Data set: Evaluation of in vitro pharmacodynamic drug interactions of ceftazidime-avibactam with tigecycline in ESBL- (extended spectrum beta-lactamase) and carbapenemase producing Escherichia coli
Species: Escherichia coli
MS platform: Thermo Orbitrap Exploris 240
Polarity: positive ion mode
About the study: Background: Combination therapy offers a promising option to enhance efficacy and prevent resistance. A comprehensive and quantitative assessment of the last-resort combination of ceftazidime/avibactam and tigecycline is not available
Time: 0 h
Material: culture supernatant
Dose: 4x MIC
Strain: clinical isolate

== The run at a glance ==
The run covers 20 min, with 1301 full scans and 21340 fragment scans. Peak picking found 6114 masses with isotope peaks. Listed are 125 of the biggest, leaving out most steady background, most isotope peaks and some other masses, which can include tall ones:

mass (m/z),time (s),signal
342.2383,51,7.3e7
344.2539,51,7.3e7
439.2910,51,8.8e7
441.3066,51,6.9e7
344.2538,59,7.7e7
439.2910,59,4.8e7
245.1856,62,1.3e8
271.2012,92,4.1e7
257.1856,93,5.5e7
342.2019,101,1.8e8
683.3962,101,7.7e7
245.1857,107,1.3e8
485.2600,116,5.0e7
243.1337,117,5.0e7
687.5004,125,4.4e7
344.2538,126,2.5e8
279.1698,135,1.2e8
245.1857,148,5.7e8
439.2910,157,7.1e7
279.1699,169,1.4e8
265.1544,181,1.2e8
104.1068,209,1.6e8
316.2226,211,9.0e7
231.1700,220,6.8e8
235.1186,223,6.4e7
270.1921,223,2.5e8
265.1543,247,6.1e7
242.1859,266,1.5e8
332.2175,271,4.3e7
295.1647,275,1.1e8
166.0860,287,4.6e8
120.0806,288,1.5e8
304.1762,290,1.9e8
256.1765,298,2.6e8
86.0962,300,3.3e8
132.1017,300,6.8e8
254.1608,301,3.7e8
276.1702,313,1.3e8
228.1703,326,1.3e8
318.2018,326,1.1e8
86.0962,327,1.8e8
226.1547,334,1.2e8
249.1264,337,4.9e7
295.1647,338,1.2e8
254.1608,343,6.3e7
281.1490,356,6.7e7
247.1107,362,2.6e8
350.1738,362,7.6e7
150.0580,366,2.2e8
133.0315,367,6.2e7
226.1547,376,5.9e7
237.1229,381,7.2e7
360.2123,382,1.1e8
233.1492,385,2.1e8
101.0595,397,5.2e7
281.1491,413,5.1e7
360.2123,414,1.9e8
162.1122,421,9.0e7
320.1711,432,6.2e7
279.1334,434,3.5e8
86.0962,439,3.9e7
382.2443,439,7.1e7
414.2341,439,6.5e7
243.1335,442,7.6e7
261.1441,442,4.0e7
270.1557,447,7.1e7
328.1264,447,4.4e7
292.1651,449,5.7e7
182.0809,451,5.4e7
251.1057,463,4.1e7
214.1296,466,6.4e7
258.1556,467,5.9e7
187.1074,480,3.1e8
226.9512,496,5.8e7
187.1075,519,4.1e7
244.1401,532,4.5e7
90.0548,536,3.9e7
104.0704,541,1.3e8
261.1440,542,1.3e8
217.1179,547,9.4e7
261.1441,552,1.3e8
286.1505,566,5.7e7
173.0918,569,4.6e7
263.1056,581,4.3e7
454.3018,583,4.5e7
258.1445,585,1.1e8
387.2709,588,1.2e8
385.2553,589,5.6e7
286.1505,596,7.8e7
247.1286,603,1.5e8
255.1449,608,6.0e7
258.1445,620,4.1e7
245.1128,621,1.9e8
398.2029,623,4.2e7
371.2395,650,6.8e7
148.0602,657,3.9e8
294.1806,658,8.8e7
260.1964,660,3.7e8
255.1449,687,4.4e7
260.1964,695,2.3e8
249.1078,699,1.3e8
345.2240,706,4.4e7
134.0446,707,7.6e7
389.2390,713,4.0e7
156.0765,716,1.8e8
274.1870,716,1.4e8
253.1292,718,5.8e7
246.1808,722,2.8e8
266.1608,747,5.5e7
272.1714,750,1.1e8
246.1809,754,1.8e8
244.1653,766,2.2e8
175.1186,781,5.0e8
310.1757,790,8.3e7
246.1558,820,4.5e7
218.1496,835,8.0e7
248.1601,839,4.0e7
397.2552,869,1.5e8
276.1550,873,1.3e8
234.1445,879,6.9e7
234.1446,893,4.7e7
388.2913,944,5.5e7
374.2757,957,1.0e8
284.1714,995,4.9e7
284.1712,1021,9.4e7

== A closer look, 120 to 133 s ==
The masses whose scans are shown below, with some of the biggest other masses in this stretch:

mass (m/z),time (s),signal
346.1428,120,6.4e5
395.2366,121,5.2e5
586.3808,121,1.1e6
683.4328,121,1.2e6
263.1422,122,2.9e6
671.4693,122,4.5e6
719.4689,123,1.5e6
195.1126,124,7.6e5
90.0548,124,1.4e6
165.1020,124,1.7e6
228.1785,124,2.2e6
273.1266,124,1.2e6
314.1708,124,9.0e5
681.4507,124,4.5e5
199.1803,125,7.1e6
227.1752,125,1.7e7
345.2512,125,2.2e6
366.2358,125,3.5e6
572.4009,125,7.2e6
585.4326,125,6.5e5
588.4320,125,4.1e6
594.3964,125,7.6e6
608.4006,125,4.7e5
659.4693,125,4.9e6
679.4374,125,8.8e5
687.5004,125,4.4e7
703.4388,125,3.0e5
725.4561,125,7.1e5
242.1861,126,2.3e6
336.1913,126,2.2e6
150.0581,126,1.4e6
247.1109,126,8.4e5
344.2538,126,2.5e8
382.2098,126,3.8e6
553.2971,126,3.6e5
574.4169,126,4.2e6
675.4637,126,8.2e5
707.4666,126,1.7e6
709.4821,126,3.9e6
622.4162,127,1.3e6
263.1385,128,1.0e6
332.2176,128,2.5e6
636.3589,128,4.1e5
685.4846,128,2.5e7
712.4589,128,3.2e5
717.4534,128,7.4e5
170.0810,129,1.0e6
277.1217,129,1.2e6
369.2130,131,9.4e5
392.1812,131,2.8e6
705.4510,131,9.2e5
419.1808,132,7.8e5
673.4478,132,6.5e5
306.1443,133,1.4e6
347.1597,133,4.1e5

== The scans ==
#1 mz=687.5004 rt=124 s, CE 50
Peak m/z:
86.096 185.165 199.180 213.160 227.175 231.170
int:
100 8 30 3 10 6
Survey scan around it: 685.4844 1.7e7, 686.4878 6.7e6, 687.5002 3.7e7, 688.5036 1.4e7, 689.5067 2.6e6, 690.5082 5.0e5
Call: Ion formula probably C34H67N6O8+. Confidence 0.79.
Peak formulas, by exact mass:
- 231.170 C11H23N2O3+
- 227.175 C12H23N2O2+
- 199.180 C11H23N2O+
- 185.165 C10H21N2O+
- 86.096 C5H12N+
Structure candidates for C17H33N3O4 [2M+H]+, most likely first:
- Leu-Leu-Val, CC(C)CC(N)C(=O)NC(CC(C)C)C(=O)NC(C(=O)O)C(C)C 10%
- Leu-Ile-Val, CCC(C)C(NC(=O)C(N)CC(C)C)C(=O)NC(C(=O)O)C(C)C 3%
- Ile-Leu-Val, CCC(C)C(N)C(=O)NC(CC(C)C)C(=O)NC(C(=O)O)C(C)C 3%
- other 84%

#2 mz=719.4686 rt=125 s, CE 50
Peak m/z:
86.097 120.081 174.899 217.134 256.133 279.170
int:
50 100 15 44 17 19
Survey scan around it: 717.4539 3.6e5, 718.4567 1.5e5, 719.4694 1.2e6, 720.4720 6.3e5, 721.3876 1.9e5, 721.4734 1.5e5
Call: Small ions: 120.081 C8H10N+, 86.097 C5H12N+. Possible markers: 120.081 (phenylalanine immonium), 86.097 (leucine or isoleucine immonium).

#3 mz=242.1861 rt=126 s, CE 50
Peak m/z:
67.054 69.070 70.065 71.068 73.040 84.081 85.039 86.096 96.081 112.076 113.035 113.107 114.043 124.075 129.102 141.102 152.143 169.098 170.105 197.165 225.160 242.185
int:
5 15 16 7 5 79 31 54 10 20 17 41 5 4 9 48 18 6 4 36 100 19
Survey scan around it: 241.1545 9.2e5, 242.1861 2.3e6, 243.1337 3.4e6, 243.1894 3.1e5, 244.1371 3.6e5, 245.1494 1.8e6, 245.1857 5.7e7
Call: Composition C12H24N3O2+; not identified further. Confidence 0.98.
Peak formulas, by exact mass:
- 242.185 C12H24N3O2+ (precursor)
- 225.160 C12H21N2O2+ loss of NH3
- 197.165 C11H21N2O+ loss of CH3NO
- 152.143 C10H18N+ loss of C2H6N2O2
- 141.102 C7H13N2O+
- 129.102 C6H13N2O+
- 124.075 C7H10NO+
- 113.107 C6H13N2+
- 113.035 C4H5N2O2+
- 112.076 C6H10NO+
- 96.081 C6H10N+
- 86.096 C5H12N+
- 85.039 C3H5N2O+
- 84.081 C5H10N+
- 73.040 C2H5N2O+
- 70.065 C4H8N+
- 69.070 C5H9+
- 67.054 C5H7+

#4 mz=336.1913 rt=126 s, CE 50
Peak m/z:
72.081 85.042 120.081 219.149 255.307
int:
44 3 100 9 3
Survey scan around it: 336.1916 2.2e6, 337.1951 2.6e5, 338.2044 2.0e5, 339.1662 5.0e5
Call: C17H26N3O4+; most likely C17H25N3O4 as [M+H]+. No structure assigned. Confidence 0.99.
Peak formulas, by exact mass:
- 219.149 C13H19N2O+
- 120.081 C8H10N+
- 72.081 C4H10N+
Structure candidates for C17H25N3O4 [M+H]+, most likely first:
- Phe-Val-Ala, CC(NC(=O)C(NC(=O)C(N)Cc1ccccc1)C(C)C)C(=O)O 12%
- Val-Phe-Ala, CC(NC(=O)C(Cc1ccccc1)NC(=O)C(N)C(C)C)C(=O)O 8%
- other 80%

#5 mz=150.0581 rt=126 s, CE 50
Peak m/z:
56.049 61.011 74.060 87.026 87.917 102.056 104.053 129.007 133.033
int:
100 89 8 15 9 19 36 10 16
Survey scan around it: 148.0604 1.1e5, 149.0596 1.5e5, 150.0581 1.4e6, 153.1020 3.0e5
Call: C5H11NO2S, seen as [M+H]+. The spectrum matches Methionine, CSCCC(N)C(=O)O (MSI level 2).
Peak formulas, by exact mass:
- 104.053 C4H10NS+ loss of CH2O2
- 87.026 C4H7S+ loss of CH5NO2
- 74.060 C3H8NO+ loss of C2H4OS
- 61.011 C2H5S+ loss of C3H7NO2
- 56.049 C3H6N+ loss of C2H6O2S

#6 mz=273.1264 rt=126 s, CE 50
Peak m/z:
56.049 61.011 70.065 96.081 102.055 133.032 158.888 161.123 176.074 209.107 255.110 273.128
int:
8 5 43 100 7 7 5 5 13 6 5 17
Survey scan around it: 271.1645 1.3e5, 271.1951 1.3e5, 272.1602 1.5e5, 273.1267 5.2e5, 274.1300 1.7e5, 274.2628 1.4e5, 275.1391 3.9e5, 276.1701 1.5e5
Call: Ion formula probably C12H21N2O3S+. Confidence 0.68.
Peak formulas, by exact mass:
- 273.128 C12H21N2O3S+ (precursor)
- 176.074 C7H14NO2S+ loss of C5H7NO
- 133.032 C5H9O2S+
- 102.055 C4H8NO2+
- 96.081 C6H10N+
- 70.065 C4H8N+
- 61.011 C2H5S+
- 56.049 C3H6N+

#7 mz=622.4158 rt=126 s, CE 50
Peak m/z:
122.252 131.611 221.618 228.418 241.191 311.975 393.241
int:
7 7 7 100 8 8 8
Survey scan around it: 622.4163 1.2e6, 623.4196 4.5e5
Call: Ion formula probably C32H56N5O7+. A better scan would help confirm this. Much of the strong signal is not assigned to this ion.

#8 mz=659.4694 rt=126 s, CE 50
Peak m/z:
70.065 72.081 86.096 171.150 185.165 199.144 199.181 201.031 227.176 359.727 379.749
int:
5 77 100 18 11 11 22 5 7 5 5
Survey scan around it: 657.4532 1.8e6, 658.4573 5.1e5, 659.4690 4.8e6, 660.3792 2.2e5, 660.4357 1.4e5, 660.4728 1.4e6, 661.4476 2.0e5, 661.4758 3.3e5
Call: Ion formula probably C32H63N6O8+. Confidence 0.84.
Peak formulas, by exact mass:
- 199.181 C11H23N2O+
- 199.144 C10H19N2O2+
- 185.165 C10H21N2O+
- 171.150 C9H19N2O+
- 86.096 C5H12N+
- 72.081 C4H10N+
- 70.065 C4H8N+
Structure candidates for C16H31N3O4 [2M+H]+, most likely first:
- Val-Leu-Val, CC(C)CC(NC(=O)C(N)C(C)C)C(=O)NC(C(=O)O)C(C)C 18%
- Val-Val-Ile, CCC(C)C(NC(=O)C(NC(=O)C(N)C(C)C)C(C)C)C(=O)O 8%
- Val-Ile-Val, CCC(C)C(NC(=O)C(N)C(C)C)C(=O)NC(C(=O)O)C(C)C 5%
- Val-Val-Leu, CC(C)CC(NC(=O)C(NC(=O)C(N)C(C)C)C(C)C)C(=O)O 4%
- other 65%

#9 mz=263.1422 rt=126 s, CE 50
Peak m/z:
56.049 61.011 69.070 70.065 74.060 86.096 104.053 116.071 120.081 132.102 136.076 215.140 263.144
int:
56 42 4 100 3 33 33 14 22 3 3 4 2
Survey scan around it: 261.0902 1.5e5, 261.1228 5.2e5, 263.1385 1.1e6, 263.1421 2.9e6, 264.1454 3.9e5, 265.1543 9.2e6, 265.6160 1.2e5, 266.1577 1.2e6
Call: C11H23N2O3S+; most likely C11H22N2O3S as [M+H]+. No structure assigned. Confidence 0.99.
Peak formulas, by exact mass:
- 263.144 C11H23N2O3S+ (precursor)
- 120.081 C8H10N+
- 116.071 C5H10NO2+
- 104.053 C4H10NS+
- 86.096 C5H12N+
- 70.065 C4H8N+
- 69.070 C5H9+
- 61.011 C2H5S+
- 56.049 C3H6N+
Structure candidates for C11H22N2O3S [M+H]+, most likely first:
- methionylisoleucine, CCC(C)C(NC(=O)C(N)CCSC)C(=O)O 42%
- other 58%

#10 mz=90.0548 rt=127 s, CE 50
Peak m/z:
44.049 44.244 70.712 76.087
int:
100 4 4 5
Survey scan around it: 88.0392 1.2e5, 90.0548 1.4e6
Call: C3H8NO2+; most likely C3H7NO2 as [M+H]+. No structure assigned. A better scan would help confirm this. Confidence 0.78.
Peak formulas, by exact mass:
- 44.049 C2H6N+ loss of CH2O2
Structure candidates for C3H7NO2 [M+H]+, most likely first:
- Alanine, CC(N)C(=O)O 31%
- beta-Alanine, NCCC(=O)O 3%
- Sarcosine, CNCC(=O)O 3%
- other 63%

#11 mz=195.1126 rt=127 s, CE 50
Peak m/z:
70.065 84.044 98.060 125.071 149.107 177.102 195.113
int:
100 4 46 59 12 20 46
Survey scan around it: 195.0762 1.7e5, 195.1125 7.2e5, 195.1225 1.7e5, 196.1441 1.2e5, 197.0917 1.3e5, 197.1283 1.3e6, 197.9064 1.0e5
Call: Composition C10H15N2O2+; not identified further. Confidence 1.00.
Peak formulas, by exact mass:
- 195.113 C10H15N2O2+ (precursor)
- 177.102 C10H13N2O+ loss of H2O
- 149.107 C9H13N2+ loss of CH2O2
- 125.071 C6H9N2O+ loss of C4H6O
- 98.060 C5H8NO+ loss of C5H7NO
- 84.044 C4H6NO+
- 70.065 C4H8N+

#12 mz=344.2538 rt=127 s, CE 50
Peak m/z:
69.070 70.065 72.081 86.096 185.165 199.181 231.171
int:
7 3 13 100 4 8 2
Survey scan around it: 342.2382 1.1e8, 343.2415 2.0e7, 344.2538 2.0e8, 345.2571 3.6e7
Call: C17H34N3O4+; most likely C17H33N3O4 as [M+H]+. No structure assigned. Confidence 0.97.
Peak formulas, by exact mass:
- 199.181 C11H23N2O+
- 185.165 C10H21N2O+
- 86.096 C5H12N+
- 72.081 C4H10N+
- 69.070 C5H9+
Structure candidates for C17H33N3O4 [M+H]+, most likely first:
- Ile-Ile-Val, CCC(C)C(N)C(=O)NC(C(=O)NC(C(=O)O)C(C)C)C(C)CC 18%
- Leu-Ile-Val, CCC(C)C(NC(=O)C(N)CC(C)C)C(=O)NC(C(=O)O)C(C)C 7%
- Ile-Leu-Val, CCC(C)C(N)C(=O)NC(CC(C)C)C(=O)NC(C(=O)O)C(C)C 7%
- Leu-Leu-Val, CC(C)CC(N)C(=O)NC(CC(C)C)C(=O)NC(C(=O)O)C(C)C 5%
- other 63%

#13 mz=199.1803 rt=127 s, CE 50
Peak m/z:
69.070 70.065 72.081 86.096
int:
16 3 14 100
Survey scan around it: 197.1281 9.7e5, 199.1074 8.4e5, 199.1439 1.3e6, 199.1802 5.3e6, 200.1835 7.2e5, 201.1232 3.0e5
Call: Comes out with scan 1, which has this ion among its fragments, so it may be a piece formed before the scan. Going by this scan only: Composition C11H23N2O+; not identified further. Confidence 0.94.
Peak formulas, by exact mass:
- 86.096 C5H12N+
- 72.081 C4H10N+
- 69.070 C5H9+

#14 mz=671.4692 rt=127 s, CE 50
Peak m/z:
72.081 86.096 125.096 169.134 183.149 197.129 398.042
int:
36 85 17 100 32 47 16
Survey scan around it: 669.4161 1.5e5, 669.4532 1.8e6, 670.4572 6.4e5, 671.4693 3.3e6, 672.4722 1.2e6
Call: Small ions: 169.134 C9H17N2O+, 125.096 C8H13O+, 86.096 C5H12N+, 72.081 C4H10N+. Possible markers: 86.096 (leucine or isoleucine immonium).

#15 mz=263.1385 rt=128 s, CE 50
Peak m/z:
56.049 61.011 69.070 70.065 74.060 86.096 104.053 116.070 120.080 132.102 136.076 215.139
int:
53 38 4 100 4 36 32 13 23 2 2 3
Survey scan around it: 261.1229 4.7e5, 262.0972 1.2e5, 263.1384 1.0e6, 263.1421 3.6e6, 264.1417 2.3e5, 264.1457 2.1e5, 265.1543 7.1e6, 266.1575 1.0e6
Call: Ion formula probably C14H19N2O3+. Possibly formed in the source. Confidence 0.85. The spectrum may be mixed.
Peak formulas, by exact mass:
- 120.080 C8H10N+
- 116.070 C5H10NO2+
- 86.096 C5H12N+
- 70.065 C4H8N+
- 69.070 C5H9+
- 56.049 C3H6N+

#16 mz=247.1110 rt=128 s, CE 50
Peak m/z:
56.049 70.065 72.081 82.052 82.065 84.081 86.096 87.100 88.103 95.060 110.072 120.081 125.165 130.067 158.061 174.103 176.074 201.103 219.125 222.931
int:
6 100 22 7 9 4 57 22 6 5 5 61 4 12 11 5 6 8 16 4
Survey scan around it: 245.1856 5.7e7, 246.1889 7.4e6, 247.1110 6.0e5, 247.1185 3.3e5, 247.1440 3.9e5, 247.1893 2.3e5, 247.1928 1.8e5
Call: Ion formula probably C10H19N2O3S+. Confidence 0.64. The spectrum may be mixed.
Peak formulas, by exact mass:
- 176.074 C7H14NO2S+ loss of C3H5NO
- 120.081 C8H10N+
- 95.060 C5H7N2+
- 86.096 C5H12N+
- 82.065 C5H8N+
- 72.081 C4H10N+
- 70.065 C4H8N+
- 56.049 C3H6N+
Structure candidates for C10H18N2O3S [M+H]+, most likely first:
- Prolyl-Methionine, CSCCC(NC(=O)C1CCCN1)C(=O)O 18%
- other 82%

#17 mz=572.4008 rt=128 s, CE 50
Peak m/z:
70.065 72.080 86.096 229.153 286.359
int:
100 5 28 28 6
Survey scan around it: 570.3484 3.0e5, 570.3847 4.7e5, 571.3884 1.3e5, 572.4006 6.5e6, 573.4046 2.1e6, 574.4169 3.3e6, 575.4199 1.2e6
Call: Ion formula probably C28H54N5O7+. A better scan would help confirm this. Confidence 0.70.
Peak formulas, by exact mass:
- 86.096 C5H12N+
- 72.080 C4H10N+
- 70.065 C4H8N+

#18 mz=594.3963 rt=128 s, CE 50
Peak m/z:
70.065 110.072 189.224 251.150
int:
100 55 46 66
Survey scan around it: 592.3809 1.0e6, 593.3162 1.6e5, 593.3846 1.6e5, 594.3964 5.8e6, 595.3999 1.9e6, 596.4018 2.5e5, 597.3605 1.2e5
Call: Ion formula probably C29H52N7O6+. A better scan would help confirm this. Confidence 0.71.
Peak formulas, by exact mass:
- 251.150 C12H19N4O2+
- 70.065 C4H8N+

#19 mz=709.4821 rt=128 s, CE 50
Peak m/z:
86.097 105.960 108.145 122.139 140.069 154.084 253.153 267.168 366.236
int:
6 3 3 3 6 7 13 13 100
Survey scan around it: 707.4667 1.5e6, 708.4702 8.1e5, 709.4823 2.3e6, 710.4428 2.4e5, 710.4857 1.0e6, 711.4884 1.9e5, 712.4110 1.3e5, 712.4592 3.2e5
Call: Comes out with scan 12, and together they fit one molecule, C17H33N3O4, as [M+H]+ there and [2M+Na]+ here. The ion is then C34H66N6NaO8+.
Peak formulas, by exact mass:
- 366.236 C17H33N3NaO4+
- 267.168 C12H24N2NaO3+
- 154.084 C6H13NNaO2+
- 140.069 C5H11NNaO2+
- 86.097 C5H12N+

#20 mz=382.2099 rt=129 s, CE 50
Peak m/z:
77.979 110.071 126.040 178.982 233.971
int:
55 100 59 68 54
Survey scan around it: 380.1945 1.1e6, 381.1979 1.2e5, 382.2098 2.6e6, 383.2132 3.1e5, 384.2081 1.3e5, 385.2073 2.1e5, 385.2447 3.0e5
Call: Appears at about the same time as scan 12, and together they fit one molecule, C17H33N3O4, as [M+H]+ there and [M+K]+ here. The ion is then C17H33KN3O4+.

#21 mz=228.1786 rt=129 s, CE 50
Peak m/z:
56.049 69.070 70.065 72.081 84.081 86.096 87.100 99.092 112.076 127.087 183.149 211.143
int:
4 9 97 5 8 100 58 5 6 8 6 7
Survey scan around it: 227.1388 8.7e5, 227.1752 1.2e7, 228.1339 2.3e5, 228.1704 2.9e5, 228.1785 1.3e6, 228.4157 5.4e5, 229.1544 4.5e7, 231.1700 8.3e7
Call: Composition C12H23N2O2+; not identified further. The selected precursor is its M+1 isotope peak. Confidence 0.97.

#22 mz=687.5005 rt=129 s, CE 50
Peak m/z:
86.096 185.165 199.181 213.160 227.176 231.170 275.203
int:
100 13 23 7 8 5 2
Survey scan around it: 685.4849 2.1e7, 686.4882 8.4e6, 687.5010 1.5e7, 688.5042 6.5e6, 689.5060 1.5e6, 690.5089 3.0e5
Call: Elutes with scan 12, and together they fit one molecule, C17H33N3O4, as [M+H]+ there and [2M+H]+ here. So this ion is probably C34H67N6O8+.
Peak formulas, by exact mass:
- 231.170 C11H23N2O3+
- 227.176 C12H23N2O2+
- 213.160 C11H21N2O2+
- 199.181 C11H23N2O+
- 185.165 C10H21N2O+
- 86.096 C5H12N+
Structure candidates for C17H33N3O4 [2M+H]+, most likely first:
- Leu-Leu-Val, CC(C)CC(N)C(=O)NC(CC(C)C)C(=O)NC(C(=O)O)C(C)C 10%
- Leu-Ile-Val, CCC(C)C(NC(=O)C(N)CC(C)C)C(=O)NC(C(=O)O)C(C)C 3%
- Ile-Leu-Val, CCC(C)C(N)C(=O)NC(CC(C)C)C(=O)NC(C(=O)O)C(C)C 3%
- other 84%

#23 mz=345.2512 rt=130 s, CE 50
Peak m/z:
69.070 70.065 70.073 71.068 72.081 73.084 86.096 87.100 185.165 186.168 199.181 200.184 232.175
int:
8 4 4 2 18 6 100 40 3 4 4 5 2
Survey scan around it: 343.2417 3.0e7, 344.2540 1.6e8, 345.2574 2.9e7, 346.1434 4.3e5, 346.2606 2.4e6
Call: Small ions: 86.096 C5H12N+, 72.081 C4H10N+, 69.070 C5H9+. Possible markers: 86.096 (leucine or isoleucine immonium). The spectrum may be mixed.

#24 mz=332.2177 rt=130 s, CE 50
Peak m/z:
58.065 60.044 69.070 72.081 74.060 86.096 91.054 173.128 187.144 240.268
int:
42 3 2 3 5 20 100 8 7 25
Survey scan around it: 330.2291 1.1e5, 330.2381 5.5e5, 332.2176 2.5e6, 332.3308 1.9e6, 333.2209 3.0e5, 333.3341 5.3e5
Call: C15H30N3O5+; most likely C15H29N3O5 as [M+H]+. No structure assigned. A better scan would help confirm this. Confidence 0.92.
Peak formulas, by exact mass:
- 187.144 C9H19N2O2+
- 173.128 C8H17N2O2+
- 91.054 C7H7+
- 86.096 C5H12N+
- 74.060 C3H8NO+
- 58.065 C3H8N+
Structure candidates for C15H29N3O5 [M+H]+, most likely first:
- Ile-Thr-Val, CCC(C)C(N)C(=O)NC(C(=O)NC(C(=O)O)C(C)C)C(C)O 45%
- Leu-Thr-Val, CC(C)CC(N)C(=O)NC(C(=O)NC(C(=O)O)C(C)C)C(C)O 7%
- other 48%

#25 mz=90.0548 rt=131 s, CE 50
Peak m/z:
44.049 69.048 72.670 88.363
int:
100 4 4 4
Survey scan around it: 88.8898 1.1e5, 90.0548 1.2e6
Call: C3H8NO2+; most likely C3H7NO2 as [M+H]+. No structure assigned. A better scan would help confirm this. Confidence 0.78.
Peak formulas, by exact mass:
- 44.049 C2H6N+ loss of CH2O2
Structure candidates for C3H7NO2 [M+H]+, most likely first:
- Alanine, CC(N)C(=O)O 31%
- other 69%

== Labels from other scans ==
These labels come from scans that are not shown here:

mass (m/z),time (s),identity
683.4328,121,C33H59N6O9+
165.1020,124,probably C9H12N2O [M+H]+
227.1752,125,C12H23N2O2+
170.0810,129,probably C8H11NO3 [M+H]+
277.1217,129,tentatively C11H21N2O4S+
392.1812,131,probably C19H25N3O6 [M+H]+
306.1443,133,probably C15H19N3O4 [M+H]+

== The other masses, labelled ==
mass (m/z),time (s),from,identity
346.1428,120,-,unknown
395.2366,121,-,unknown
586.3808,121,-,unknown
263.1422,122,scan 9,probably C11H22N2O3S [M+H]+
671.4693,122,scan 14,unknown
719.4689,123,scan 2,unknown
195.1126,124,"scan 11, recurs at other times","C10H15N2O2+ (perhaps background, or a peak's tail)"
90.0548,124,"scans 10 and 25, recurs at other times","probably C3H7NO2 [M+H]+ (perhaps background, or a peak's tail)"
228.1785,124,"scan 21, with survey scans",probably an isotope peak of 227.1752
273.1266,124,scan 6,tentatively C12H21N2O3S+
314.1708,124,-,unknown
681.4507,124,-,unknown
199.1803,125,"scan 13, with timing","C11H23N2O+, probably an in-source fragment of the molecule that gives 659.4693 (tentatively C32H63N6O8+)"
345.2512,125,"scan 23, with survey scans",probably an isotope peak of 344.2538
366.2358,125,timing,probably [M+Na]+ of the molecule that gives 344.2538 (C17H33N3O4)
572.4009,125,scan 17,tentatively C28H54N5O7+
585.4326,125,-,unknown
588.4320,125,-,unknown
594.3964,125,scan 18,tentatively C29H52N7O6+
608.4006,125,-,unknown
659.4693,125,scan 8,tentatively C32H63N6O8+
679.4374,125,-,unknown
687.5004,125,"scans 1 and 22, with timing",probably [2M+H]+ of the molecule that gives 344.2538 (C17H33N3O4)
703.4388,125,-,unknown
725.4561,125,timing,probably [2M+K]+ of the molecule that gives 344.2538 (C17H33N3O4)
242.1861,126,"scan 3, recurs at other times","C12H24N3O2+ (perhaps background, or a peak's tail)"
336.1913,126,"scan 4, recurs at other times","probably C17H25N3O4 [M+H]+ (perhaps background, or a peak's tail)"
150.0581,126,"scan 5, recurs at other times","putatively Methionine, C5H11NO2S [M+H]+ (perhaps background, or a peak's tail)"
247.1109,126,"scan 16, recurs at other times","tentatively C10H19N2O3S+ (the spectrum may be mixed) (perhaps background, or a peak's tail)"
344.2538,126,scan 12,probably C17H33N3O4 [M+H]+
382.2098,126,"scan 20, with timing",probably [M+K]+ of the molecule that gives 344.2538 (C17H33N3O4)
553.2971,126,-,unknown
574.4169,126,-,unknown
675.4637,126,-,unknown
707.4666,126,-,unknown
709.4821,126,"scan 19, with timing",probably [2M+Na]+ of the molecule that gives 344.2538 (C17H33N3O4)
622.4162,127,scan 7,tentatively C32H56N5O7+ (the spectrum may be mixed)
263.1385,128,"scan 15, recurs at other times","tentatively C14H19N2O3+ (the spectrum may be mixed) (perhaps background, or a peak's tail)"
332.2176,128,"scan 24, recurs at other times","probably C15H29N3O5 [M+H]+ (perhaps background, or a peak's tail)"
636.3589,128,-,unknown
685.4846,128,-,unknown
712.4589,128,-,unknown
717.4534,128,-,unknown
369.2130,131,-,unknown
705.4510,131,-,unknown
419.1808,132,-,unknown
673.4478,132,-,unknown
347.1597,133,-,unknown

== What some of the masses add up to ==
- At 126 s, 6 masses probably come from one molecule, C17H33N3O4: 344.2538 [M+H]+, 366.2358 [M+Na]+, 382.2098 [M+K]+, 687.5004 [2M+H]+, 709.4821 [2M+Na]+ and 725.4561 [2M+K]+.